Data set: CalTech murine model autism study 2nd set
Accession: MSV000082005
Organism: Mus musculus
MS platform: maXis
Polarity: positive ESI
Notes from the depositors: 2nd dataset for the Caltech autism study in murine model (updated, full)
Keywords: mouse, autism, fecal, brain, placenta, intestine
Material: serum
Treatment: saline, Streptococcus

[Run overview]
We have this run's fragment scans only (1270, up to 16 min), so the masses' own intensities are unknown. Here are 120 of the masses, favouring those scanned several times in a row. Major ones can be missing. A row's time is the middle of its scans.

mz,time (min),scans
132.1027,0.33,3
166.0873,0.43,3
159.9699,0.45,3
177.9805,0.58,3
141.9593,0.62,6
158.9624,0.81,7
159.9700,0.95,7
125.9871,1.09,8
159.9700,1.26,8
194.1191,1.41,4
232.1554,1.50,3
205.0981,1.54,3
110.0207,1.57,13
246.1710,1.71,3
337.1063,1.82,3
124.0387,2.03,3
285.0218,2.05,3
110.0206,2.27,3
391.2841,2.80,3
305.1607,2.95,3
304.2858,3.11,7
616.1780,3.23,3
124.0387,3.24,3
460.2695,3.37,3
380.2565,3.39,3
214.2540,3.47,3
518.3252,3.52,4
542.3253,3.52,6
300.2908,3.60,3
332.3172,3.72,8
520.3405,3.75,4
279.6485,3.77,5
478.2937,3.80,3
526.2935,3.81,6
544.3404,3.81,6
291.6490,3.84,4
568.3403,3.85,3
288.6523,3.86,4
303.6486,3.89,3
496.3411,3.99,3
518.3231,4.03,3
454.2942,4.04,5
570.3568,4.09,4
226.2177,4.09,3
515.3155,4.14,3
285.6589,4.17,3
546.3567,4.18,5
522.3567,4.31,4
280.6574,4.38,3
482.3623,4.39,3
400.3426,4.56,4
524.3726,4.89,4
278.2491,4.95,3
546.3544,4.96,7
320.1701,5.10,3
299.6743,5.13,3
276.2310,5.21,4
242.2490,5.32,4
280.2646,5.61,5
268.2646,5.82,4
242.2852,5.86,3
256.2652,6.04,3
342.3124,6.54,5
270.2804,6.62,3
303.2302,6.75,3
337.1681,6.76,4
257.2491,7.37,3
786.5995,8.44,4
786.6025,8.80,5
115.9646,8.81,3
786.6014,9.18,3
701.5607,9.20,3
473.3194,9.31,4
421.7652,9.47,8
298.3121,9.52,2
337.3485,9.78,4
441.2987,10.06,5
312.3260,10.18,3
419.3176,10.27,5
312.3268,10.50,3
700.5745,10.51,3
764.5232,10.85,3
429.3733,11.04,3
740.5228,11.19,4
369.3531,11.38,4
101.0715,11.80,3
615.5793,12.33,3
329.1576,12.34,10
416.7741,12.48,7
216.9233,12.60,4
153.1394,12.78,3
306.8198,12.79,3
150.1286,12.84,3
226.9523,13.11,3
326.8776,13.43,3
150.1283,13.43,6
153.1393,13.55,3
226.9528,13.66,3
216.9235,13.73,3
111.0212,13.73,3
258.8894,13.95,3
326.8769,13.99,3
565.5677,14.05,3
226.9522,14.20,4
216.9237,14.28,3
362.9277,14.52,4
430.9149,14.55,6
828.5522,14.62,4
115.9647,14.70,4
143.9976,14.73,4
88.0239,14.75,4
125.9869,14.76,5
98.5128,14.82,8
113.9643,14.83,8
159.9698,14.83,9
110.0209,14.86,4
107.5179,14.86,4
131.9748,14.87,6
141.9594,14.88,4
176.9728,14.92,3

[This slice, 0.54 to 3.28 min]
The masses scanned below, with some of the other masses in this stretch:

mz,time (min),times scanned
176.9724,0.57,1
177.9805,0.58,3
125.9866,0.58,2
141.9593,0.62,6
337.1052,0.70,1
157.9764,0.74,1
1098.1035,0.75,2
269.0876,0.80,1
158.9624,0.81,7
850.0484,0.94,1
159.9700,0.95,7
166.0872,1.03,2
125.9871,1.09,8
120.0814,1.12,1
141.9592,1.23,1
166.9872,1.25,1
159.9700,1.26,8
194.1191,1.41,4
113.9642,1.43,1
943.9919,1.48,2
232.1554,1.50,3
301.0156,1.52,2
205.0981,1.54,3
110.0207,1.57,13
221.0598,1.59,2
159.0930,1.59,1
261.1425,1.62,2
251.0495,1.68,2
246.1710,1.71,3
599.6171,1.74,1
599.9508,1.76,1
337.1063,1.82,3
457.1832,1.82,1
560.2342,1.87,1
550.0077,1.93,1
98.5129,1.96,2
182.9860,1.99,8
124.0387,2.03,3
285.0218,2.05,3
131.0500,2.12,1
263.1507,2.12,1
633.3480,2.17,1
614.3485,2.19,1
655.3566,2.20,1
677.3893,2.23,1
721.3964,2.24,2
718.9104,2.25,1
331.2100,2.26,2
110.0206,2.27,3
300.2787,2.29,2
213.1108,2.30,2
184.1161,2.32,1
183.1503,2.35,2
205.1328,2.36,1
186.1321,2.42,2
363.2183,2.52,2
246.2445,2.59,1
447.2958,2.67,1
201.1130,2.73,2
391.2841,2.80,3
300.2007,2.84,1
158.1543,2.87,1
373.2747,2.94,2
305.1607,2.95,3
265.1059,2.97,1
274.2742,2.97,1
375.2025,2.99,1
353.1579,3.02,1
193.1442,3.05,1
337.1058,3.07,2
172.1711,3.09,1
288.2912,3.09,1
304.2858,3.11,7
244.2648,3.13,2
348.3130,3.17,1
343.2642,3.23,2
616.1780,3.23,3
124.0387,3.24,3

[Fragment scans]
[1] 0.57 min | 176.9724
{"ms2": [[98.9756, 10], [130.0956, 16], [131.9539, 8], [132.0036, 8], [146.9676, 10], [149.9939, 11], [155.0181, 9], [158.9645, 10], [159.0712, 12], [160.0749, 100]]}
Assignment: Ion formula probably CH7O6P2+. Some main peaks are unassigned, so the spectrum may be mixed.

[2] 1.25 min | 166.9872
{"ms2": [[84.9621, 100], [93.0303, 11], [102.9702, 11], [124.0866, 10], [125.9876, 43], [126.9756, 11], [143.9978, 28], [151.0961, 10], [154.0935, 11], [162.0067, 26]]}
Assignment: Likely inorganic or metal-containing ion.

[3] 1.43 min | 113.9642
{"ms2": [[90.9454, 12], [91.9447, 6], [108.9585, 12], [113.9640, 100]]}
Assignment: Probably not a sample metabolite as such: iron adduct ion, FeC2H4NO+. A better scan would help confirm this.

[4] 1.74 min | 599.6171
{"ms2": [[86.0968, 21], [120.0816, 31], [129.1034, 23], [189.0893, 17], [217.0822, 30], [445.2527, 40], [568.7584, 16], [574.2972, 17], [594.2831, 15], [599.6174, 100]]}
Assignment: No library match. No formula scored well.

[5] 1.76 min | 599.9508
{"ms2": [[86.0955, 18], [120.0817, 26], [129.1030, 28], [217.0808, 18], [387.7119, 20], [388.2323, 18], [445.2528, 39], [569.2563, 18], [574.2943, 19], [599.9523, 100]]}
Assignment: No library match. No formula scored well.

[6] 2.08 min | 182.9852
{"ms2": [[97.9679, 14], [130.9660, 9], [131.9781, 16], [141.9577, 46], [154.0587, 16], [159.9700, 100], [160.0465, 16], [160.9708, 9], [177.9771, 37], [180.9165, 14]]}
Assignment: Likely inorganic or metal-containing ion.

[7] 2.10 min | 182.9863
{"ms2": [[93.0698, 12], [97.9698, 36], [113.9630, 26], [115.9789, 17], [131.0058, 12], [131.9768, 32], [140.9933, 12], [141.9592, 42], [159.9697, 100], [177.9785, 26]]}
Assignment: Likely inorganic or metal-containing ion.

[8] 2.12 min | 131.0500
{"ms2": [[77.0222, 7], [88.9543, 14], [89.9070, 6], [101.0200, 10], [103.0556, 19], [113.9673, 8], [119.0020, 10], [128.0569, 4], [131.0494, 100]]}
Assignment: Ion formula probably C9H7O+. Possibly formed in the source.

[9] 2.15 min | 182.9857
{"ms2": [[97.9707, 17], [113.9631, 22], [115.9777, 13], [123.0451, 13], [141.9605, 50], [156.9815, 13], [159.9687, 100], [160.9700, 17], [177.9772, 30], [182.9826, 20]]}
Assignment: Likely inorganic or metal-containing ion.

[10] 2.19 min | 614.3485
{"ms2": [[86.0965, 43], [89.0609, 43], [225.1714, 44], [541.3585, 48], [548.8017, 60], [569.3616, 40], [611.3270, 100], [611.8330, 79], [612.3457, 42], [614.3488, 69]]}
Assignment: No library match. No formula scored well.

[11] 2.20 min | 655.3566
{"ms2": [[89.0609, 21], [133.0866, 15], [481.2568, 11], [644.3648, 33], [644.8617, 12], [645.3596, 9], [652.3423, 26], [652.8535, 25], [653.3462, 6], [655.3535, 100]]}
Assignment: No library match. No formula scored well.

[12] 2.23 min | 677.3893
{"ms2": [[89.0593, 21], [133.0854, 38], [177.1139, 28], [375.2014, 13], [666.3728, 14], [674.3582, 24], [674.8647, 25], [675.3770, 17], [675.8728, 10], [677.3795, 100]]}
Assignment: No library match. No formula scored well.

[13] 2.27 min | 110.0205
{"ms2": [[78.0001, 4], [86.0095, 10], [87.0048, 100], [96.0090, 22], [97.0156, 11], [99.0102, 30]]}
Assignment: Likely inorganic or metal-containing ion. A better scan would help confirm this.

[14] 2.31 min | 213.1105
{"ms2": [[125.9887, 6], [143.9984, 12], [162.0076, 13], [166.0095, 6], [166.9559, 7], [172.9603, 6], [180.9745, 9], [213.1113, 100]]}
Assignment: Ion formula probably C11H17O4+. A better scan would help confirm this.

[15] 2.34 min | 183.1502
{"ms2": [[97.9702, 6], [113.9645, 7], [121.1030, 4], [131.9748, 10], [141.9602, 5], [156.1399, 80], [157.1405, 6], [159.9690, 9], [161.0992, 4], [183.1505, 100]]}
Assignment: Composition C10H19N2O+; not identified further. A better scan would help confirm this.

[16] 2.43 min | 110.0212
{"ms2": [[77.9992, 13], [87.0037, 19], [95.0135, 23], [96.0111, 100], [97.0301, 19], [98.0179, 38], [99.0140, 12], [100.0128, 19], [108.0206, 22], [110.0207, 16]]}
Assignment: Likely inorganic or metal-containing ion. A better scan would help confirm this.

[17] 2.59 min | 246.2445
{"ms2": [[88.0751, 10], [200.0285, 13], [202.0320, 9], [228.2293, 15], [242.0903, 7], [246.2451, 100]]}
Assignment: Ion formula probably C14H32NO2+.

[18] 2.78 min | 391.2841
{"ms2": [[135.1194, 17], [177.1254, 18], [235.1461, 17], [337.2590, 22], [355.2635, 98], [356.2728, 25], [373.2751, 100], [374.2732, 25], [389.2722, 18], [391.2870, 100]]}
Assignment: Composition C24H39O4+; not identified further.

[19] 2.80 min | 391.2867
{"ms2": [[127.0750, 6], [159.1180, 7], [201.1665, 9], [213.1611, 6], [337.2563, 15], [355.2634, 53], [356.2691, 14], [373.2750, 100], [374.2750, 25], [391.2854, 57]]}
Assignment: [M+H]+ of C24H38O4; a weak lead is 3a,7k-chenodeoxy-cholic-acid, CC(CCC(=O)O)C1CCC2C3C(=O)CC4CC(O)CCC4(C)C3CCC12C or something close to it. Likely class: Steroids and steroid derivatives.
Peak formulas, by exact mass:
  127.0750 C7H11O2+
  159.1180 C12H15+
  355.2634 C24H35O2+ (2 H2O lost)
  373.2750 C24H37O3+ (H2O lost)
  391.2854 precursor
Structure candidates, most likely first:
  3a,7k-chenodeoxy-cholic-acid, CC(CCC(=O)O)C1CCC2C3C(=O)CC4CC(O)CCC4(C)C3CCC12C as [M+H]+: 0.14
  3beta-Hydroxy-11-oxo-5beta-cholan-24-oic Acid, CC(CCC(=O)O)C1CCC2C3CCC4CC(O)CCC4(C)C3C(=O)CC12C as [M+H]+: 0.09
  CC(CCC(=O)O)C1CCC2C3CC(=O)C4CC(O)CCC4(C)C3CCC12C as [M+H]+: 0.08
  6a,12a-Dihydroxylithocholic acid, CC(CCC(=O)O)C1CCC2C3CC(O)C4CC(O)CCC4(C)C3CC(O)C12C as [M+H-H2O]+: 0.05
  CC(CCC(=O)O)C1CCC2C3CCC4CCCCC4(C)C3C(=O)C(O)C12C as [M+H]+: 0.03
  none of these: 0.61

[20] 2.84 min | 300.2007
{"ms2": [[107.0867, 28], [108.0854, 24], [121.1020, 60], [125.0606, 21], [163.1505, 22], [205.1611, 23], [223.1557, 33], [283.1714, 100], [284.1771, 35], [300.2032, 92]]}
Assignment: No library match. No formula scored well.

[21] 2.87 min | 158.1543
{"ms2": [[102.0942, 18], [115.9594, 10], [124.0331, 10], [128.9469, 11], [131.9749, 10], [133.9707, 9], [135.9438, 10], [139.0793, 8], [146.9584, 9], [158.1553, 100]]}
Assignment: Ion formula probably C9H20NO+. A better scan would help confirm this.

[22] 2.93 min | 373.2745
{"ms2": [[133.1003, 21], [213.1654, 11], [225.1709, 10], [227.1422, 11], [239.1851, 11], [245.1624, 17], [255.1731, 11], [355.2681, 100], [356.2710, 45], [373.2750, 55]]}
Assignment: Composition C24H37O3+; not identified further.

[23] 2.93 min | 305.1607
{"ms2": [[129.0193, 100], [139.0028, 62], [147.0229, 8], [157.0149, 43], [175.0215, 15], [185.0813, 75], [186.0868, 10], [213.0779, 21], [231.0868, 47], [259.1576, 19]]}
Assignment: Tentatively 1,3-Dibutyl citrate, CCCCOC(=O)CC(O)(CC(=O)OCCCC)C(=O)O (C14H24O7, [M+H]+). Likely class: Carboxylic acids and derivatives.
Peak formulas, by exact mass:
  129.0193 C5H5O4+
  185.0813 C9H13O4+
  231.0868 C10H15O6+ (C4H10O lost)
Structure candidates for C14H24O7 [M+H]+, most likely first:
  1,3-Dibutyl citrate, CCCCOC(=O)CC(O)(CC(=O)OCCCC)C(=O)O: 0.51
  5-butoxy-3-butoxycarbonyl-3-hydroxy-5-oxopentanoic acid, CCCCOC(=O)CC(O)(CC(=O)O)C(=O)OCCCC: 0.04
  none of these: 0.45

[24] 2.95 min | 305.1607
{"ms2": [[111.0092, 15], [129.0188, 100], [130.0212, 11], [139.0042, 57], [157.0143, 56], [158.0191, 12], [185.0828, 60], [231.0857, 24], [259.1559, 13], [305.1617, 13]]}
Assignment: Ion formula probably C14H25O7+. A better scan would help confirm this.
Peak formulas, by exact mass:
  129.0188 C5H5O4+
  157.0143 C6H5O5+
  231.0857 C10H15O6+ (C4H10O lost)
  259.1559 C13H23O5+ (CH2O2 lost)
  305.1617 precursor

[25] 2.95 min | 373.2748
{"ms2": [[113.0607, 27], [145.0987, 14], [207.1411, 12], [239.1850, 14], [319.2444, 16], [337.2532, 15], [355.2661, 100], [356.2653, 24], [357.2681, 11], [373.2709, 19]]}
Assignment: Composition C24H37O3+; not identified further. Likely class: Steroids and steroid derivatives.
Peak formulas, by exact mass:
  113.0607 C6H9O2+
  319.2444 C24H31+ (3 H2O lost)
  337.2532 C24H33O+ (2 H2O lost)
  355.2661 C24H35O2+ (H2O lost)
  373.2709 precursor

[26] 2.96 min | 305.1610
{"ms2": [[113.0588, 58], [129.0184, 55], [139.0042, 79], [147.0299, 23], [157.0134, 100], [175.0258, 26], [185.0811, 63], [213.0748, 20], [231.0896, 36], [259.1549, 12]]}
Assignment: C14H25O7+; most likely C14H24O7 as [M+H]+. No structure assigned. Likely class: Carboxylic acids and derivatives.
Peak formulas, by exact mass:
  113.0588 C6H9O2+
  129.0184 C5H5O4+
  147.0299 C5H7O5+
  157.0134 C6H5O5+
  185.0811 C9H13O4+
  259.1549 C13H23O5+ (CH2O2 lost)
Structure candidates for C14H24O7 [M+H]+, most likely first:
  1,3-Dibutyl citrate, CCCCOC(=O)CC(O)(CC(=O)OCCCC)C(=O)O: 0.53
  5-butoxy-3-butoxycarbonyl-3-hydroxy-5-oxopentanoic acid, CCCCOC(=O)CC(O)(CC(=O)O)C(=O)OCCCC: 0.04
  none of these: 0.43

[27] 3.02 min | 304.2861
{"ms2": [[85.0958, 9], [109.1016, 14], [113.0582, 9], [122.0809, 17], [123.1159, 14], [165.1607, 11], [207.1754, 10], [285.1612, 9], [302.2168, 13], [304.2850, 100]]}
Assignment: Ion formula probably C17H38NO3+. A better scan would help confirm this.

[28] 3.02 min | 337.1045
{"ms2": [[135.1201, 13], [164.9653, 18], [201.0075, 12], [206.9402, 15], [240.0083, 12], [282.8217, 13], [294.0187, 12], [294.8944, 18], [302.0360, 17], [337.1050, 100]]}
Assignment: Ion formula probably C18H18NaO5+. This ion alone may not settle the call. Some main peaks are unassigned, so the spectrum may be mixed.

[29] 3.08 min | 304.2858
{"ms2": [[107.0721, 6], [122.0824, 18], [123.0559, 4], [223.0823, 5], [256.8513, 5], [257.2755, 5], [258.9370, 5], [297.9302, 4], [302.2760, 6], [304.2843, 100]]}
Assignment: Ion formula probably C17H38NO3+.

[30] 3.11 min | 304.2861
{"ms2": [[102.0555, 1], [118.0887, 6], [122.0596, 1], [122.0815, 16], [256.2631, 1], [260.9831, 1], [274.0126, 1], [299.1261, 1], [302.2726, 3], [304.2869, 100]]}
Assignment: Ion formula probably C17H38NO3+.
Peak formulas, by exact mass:
  102.0555 C4H8NO2+
  122.0815 C4H12NO3+
  256.2631 C16H34NO+ (CH4O2 lost)
  304.2869 precursor

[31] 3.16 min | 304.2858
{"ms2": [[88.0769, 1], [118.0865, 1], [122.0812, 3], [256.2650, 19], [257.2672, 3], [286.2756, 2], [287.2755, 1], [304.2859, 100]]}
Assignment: [M+H]+ of C17H37NO3; a weak lead is N,N-bis(2-hydroxyethyl)tridecan-1-amine oxide, CCCCCCCCCCCCC[N+]([O-])(CCO)CCO or something close to it. Likely class: Organonitrogen compounds.
Peak formulas, by exact mass:
  118.0865 C5H12NO2+
  122.0812 C4H12NO3+
  256.2650 C16H34NO+ (CH4O2 lost)
  286.2756 C17H36NO2+ (H2O lost)
  304.2859 precursor
Structure candidates for C17H37NO3 [M+H]+, most likely first:
  N,N-bis(2-hydroxyethyl)tridecan-1-amine oxide, CCCCCCCCCCCCC[N+]([O-])(CCO)CCO: 0.40
  none of these: 0.60

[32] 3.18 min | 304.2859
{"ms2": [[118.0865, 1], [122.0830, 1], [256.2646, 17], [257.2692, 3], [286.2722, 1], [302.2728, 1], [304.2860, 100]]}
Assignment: [M+H]+ of C17H37NO3; a weak lead is N,N-bis(2-hydroxyethyl)tridecan-1-amine oxide, CCCCCCCCCCCCC[N+]([O-])(CCO)CCO or something close to it. Likely class: Organonitrogen compounds.
Peak formulas, by exact mass:
  118.0865 C5H12NO2+
  256.2646 C16H34NO+ (CH4O2 lost)
  304.2860 precursor
Structure candidates for C17H37NO3 [M+H]+, most likely first:
  N,N-bis(2-hydroxyethyl)tridecan-1-amine oxide, CCCCCCCCCCCCC[N+]([O-])(CCO)CCO: 0.40
  none of these: 0.60

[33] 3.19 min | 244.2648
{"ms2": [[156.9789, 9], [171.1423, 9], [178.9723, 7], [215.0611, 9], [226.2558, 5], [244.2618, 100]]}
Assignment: Ion formula probably C15H34NO+. A better scan would help confirm this.

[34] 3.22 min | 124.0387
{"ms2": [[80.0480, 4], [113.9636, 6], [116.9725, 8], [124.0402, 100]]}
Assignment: Ion formula probably C6H6NO2+. A better scan would help confirm this.

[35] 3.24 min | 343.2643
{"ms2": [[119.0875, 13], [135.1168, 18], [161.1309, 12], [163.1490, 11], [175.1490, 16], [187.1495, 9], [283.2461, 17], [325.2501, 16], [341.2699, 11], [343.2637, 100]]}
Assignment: Ion formula probably C23H35O2+.

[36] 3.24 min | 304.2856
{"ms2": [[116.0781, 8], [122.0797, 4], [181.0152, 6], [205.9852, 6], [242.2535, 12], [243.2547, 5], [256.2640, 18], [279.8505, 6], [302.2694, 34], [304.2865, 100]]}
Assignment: Ion formula probably C17H38NO3+.

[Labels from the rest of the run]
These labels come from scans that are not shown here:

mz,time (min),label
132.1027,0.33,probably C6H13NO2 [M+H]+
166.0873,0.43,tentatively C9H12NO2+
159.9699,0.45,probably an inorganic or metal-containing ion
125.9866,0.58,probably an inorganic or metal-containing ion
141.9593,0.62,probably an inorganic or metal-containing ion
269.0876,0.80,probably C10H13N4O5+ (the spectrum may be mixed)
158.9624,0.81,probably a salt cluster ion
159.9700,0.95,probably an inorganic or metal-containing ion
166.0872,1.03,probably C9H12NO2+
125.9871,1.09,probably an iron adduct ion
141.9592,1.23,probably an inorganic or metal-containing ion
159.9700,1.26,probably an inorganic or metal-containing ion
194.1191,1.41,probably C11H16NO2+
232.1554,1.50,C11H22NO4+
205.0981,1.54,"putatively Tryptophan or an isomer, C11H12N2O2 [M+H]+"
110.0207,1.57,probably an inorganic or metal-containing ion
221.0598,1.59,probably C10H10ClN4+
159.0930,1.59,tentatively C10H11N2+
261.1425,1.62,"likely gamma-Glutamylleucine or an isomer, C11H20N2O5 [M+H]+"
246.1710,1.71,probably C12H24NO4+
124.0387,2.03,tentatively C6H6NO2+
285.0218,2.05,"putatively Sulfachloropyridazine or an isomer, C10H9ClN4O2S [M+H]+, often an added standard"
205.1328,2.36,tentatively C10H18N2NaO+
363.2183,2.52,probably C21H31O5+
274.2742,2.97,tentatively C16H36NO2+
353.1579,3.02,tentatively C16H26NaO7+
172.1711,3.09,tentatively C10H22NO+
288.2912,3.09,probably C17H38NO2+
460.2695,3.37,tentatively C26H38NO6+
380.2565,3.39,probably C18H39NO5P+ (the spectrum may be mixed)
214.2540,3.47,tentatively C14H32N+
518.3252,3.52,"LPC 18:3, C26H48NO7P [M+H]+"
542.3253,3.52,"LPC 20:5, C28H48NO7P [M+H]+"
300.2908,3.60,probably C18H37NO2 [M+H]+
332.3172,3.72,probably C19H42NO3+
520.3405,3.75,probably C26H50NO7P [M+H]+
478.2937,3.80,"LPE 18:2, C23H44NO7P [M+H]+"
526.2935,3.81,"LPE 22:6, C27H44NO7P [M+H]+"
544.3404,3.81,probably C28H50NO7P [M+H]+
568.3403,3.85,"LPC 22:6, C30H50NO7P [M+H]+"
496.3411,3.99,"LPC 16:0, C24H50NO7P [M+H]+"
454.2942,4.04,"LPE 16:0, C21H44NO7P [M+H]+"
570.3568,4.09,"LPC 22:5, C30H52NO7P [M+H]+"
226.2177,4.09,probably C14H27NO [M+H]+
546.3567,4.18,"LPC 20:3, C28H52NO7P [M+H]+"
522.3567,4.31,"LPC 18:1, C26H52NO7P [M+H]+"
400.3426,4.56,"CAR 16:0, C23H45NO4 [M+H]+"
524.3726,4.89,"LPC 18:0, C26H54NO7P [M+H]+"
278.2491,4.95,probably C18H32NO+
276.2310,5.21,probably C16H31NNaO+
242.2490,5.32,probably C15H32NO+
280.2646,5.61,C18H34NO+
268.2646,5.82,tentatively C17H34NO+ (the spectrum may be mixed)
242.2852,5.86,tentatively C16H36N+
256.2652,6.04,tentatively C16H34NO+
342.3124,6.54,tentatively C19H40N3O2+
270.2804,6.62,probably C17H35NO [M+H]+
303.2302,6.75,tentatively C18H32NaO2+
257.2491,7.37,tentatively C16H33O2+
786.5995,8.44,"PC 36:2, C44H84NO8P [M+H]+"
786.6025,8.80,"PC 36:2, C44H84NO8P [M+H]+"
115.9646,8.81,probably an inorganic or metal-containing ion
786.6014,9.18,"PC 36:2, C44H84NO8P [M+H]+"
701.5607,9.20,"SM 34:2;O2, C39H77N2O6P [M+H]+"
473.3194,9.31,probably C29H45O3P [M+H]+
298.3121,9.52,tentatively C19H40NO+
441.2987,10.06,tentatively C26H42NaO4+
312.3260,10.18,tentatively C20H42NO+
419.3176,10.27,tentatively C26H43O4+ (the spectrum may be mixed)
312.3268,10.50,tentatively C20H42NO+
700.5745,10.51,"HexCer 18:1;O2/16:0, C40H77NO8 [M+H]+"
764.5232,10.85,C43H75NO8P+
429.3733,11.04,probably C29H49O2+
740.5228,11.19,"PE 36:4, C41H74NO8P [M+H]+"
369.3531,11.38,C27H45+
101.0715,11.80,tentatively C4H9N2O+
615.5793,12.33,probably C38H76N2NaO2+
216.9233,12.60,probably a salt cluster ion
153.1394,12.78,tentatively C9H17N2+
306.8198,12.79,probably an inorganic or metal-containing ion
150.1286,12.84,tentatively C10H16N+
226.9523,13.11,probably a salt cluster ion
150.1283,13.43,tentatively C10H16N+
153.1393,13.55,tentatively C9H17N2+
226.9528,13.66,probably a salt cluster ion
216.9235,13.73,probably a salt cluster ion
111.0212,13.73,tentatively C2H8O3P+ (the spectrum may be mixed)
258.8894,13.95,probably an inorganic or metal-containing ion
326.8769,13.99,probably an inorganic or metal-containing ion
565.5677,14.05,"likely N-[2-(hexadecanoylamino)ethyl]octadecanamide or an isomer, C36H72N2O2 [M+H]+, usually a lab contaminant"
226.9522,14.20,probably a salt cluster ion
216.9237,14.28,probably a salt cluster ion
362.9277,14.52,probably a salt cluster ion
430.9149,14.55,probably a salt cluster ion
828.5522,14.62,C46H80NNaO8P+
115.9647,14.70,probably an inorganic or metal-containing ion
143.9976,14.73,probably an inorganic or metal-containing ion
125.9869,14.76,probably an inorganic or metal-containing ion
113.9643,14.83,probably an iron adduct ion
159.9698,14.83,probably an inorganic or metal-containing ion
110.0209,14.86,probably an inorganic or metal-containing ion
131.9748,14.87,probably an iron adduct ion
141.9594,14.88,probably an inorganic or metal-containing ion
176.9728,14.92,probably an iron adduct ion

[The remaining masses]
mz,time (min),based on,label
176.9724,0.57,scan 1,tentatively CH7O6P2+ (the spectrum may be mixed)
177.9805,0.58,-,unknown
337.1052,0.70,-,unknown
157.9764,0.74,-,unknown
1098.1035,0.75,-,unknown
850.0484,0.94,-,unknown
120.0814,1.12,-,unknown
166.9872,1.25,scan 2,probably an inorganic or metal-containing ion
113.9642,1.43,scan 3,probably an iron adduct ion
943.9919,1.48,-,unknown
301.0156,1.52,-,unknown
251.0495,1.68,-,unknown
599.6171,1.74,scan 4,unknown
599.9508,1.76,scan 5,unknown
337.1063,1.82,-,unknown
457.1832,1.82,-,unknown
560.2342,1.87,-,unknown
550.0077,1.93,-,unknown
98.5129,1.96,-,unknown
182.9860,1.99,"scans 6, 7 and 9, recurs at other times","probably an inorganic or metal-containing ion (perhaps background, or a peak's tail)"
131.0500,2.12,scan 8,tentatively C9H7O+
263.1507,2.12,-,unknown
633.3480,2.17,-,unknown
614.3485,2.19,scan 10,unknown
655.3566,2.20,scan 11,unknown
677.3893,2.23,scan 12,unknown
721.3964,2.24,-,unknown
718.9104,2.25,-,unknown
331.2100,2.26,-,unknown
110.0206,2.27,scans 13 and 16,probably an inorganic or metal-containing ion
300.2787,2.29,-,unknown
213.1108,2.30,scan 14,tentatively C11H17O4+
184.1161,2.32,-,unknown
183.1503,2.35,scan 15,probably C10H19N2O+
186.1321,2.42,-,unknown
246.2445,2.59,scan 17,tentatively C14H32NO2+
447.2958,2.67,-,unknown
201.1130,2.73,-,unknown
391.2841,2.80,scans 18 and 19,"tentatively 3a,7k-chenodeoxy-cholic-acid or an isomer, C24H38O4 [M+H]+"
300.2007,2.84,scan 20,unknown
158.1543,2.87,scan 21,tentatively C9H20NO+
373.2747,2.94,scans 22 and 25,probably C24H37O3+
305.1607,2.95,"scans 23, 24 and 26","tentatively 1,3-Dibutyl citrate, C14H24O7 [M+H]+, usually a lab contaminant"
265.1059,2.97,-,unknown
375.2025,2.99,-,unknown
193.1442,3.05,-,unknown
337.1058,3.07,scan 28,tentatively C18H18NaO5+ (the spectrum may be mixed)
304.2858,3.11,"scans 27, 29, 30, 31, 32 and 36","tentatively N,N-bis(2-hydroxyethyl)tridecan-1-amine oxide or an isomer, C17H37NO3 [M+H]+, usually a lab contaminant"
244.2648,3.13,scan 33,tentatively C15H34NO+
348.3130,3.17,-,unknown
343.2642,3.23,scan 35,tentatively C23H35O2+
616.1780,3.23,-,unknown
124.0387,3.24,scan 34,tentatively C6H6NO2+
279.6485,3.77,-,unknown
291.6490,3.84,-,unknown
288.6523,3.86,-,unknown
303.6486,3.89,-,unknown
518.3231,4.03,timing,probably [M+Na]+ of the molecule that gives 496.3411 (LPC 16:0)
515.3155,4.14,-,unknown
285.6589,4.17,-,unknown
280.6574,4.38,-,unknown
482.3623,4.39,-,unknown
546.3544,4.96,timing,probably [M+Na]+ of the molecule that gives 524.3726 (LPC 18:0)
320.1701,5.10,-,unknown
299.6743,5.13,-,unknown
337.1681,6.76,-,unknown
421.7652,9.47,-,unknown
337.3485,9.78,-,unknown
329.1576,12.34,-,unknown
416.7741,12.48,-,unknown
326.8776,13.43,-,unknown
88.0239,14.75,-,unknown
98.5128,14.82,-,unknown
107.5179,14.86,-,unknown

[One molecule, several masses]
- At 3.99 min, 2 masses probably come from one molecule, LPC 16:0 (C24H50NO7P): 496.3411 [M+H]+ and 518.3231 [M+Na]+.
- At 4.89 min, 2 masses probably come from one molecule, LPC 18:0 (C26H54NO7P): 524.3726 [M+H]+ and 546.3544 [M+Na]+.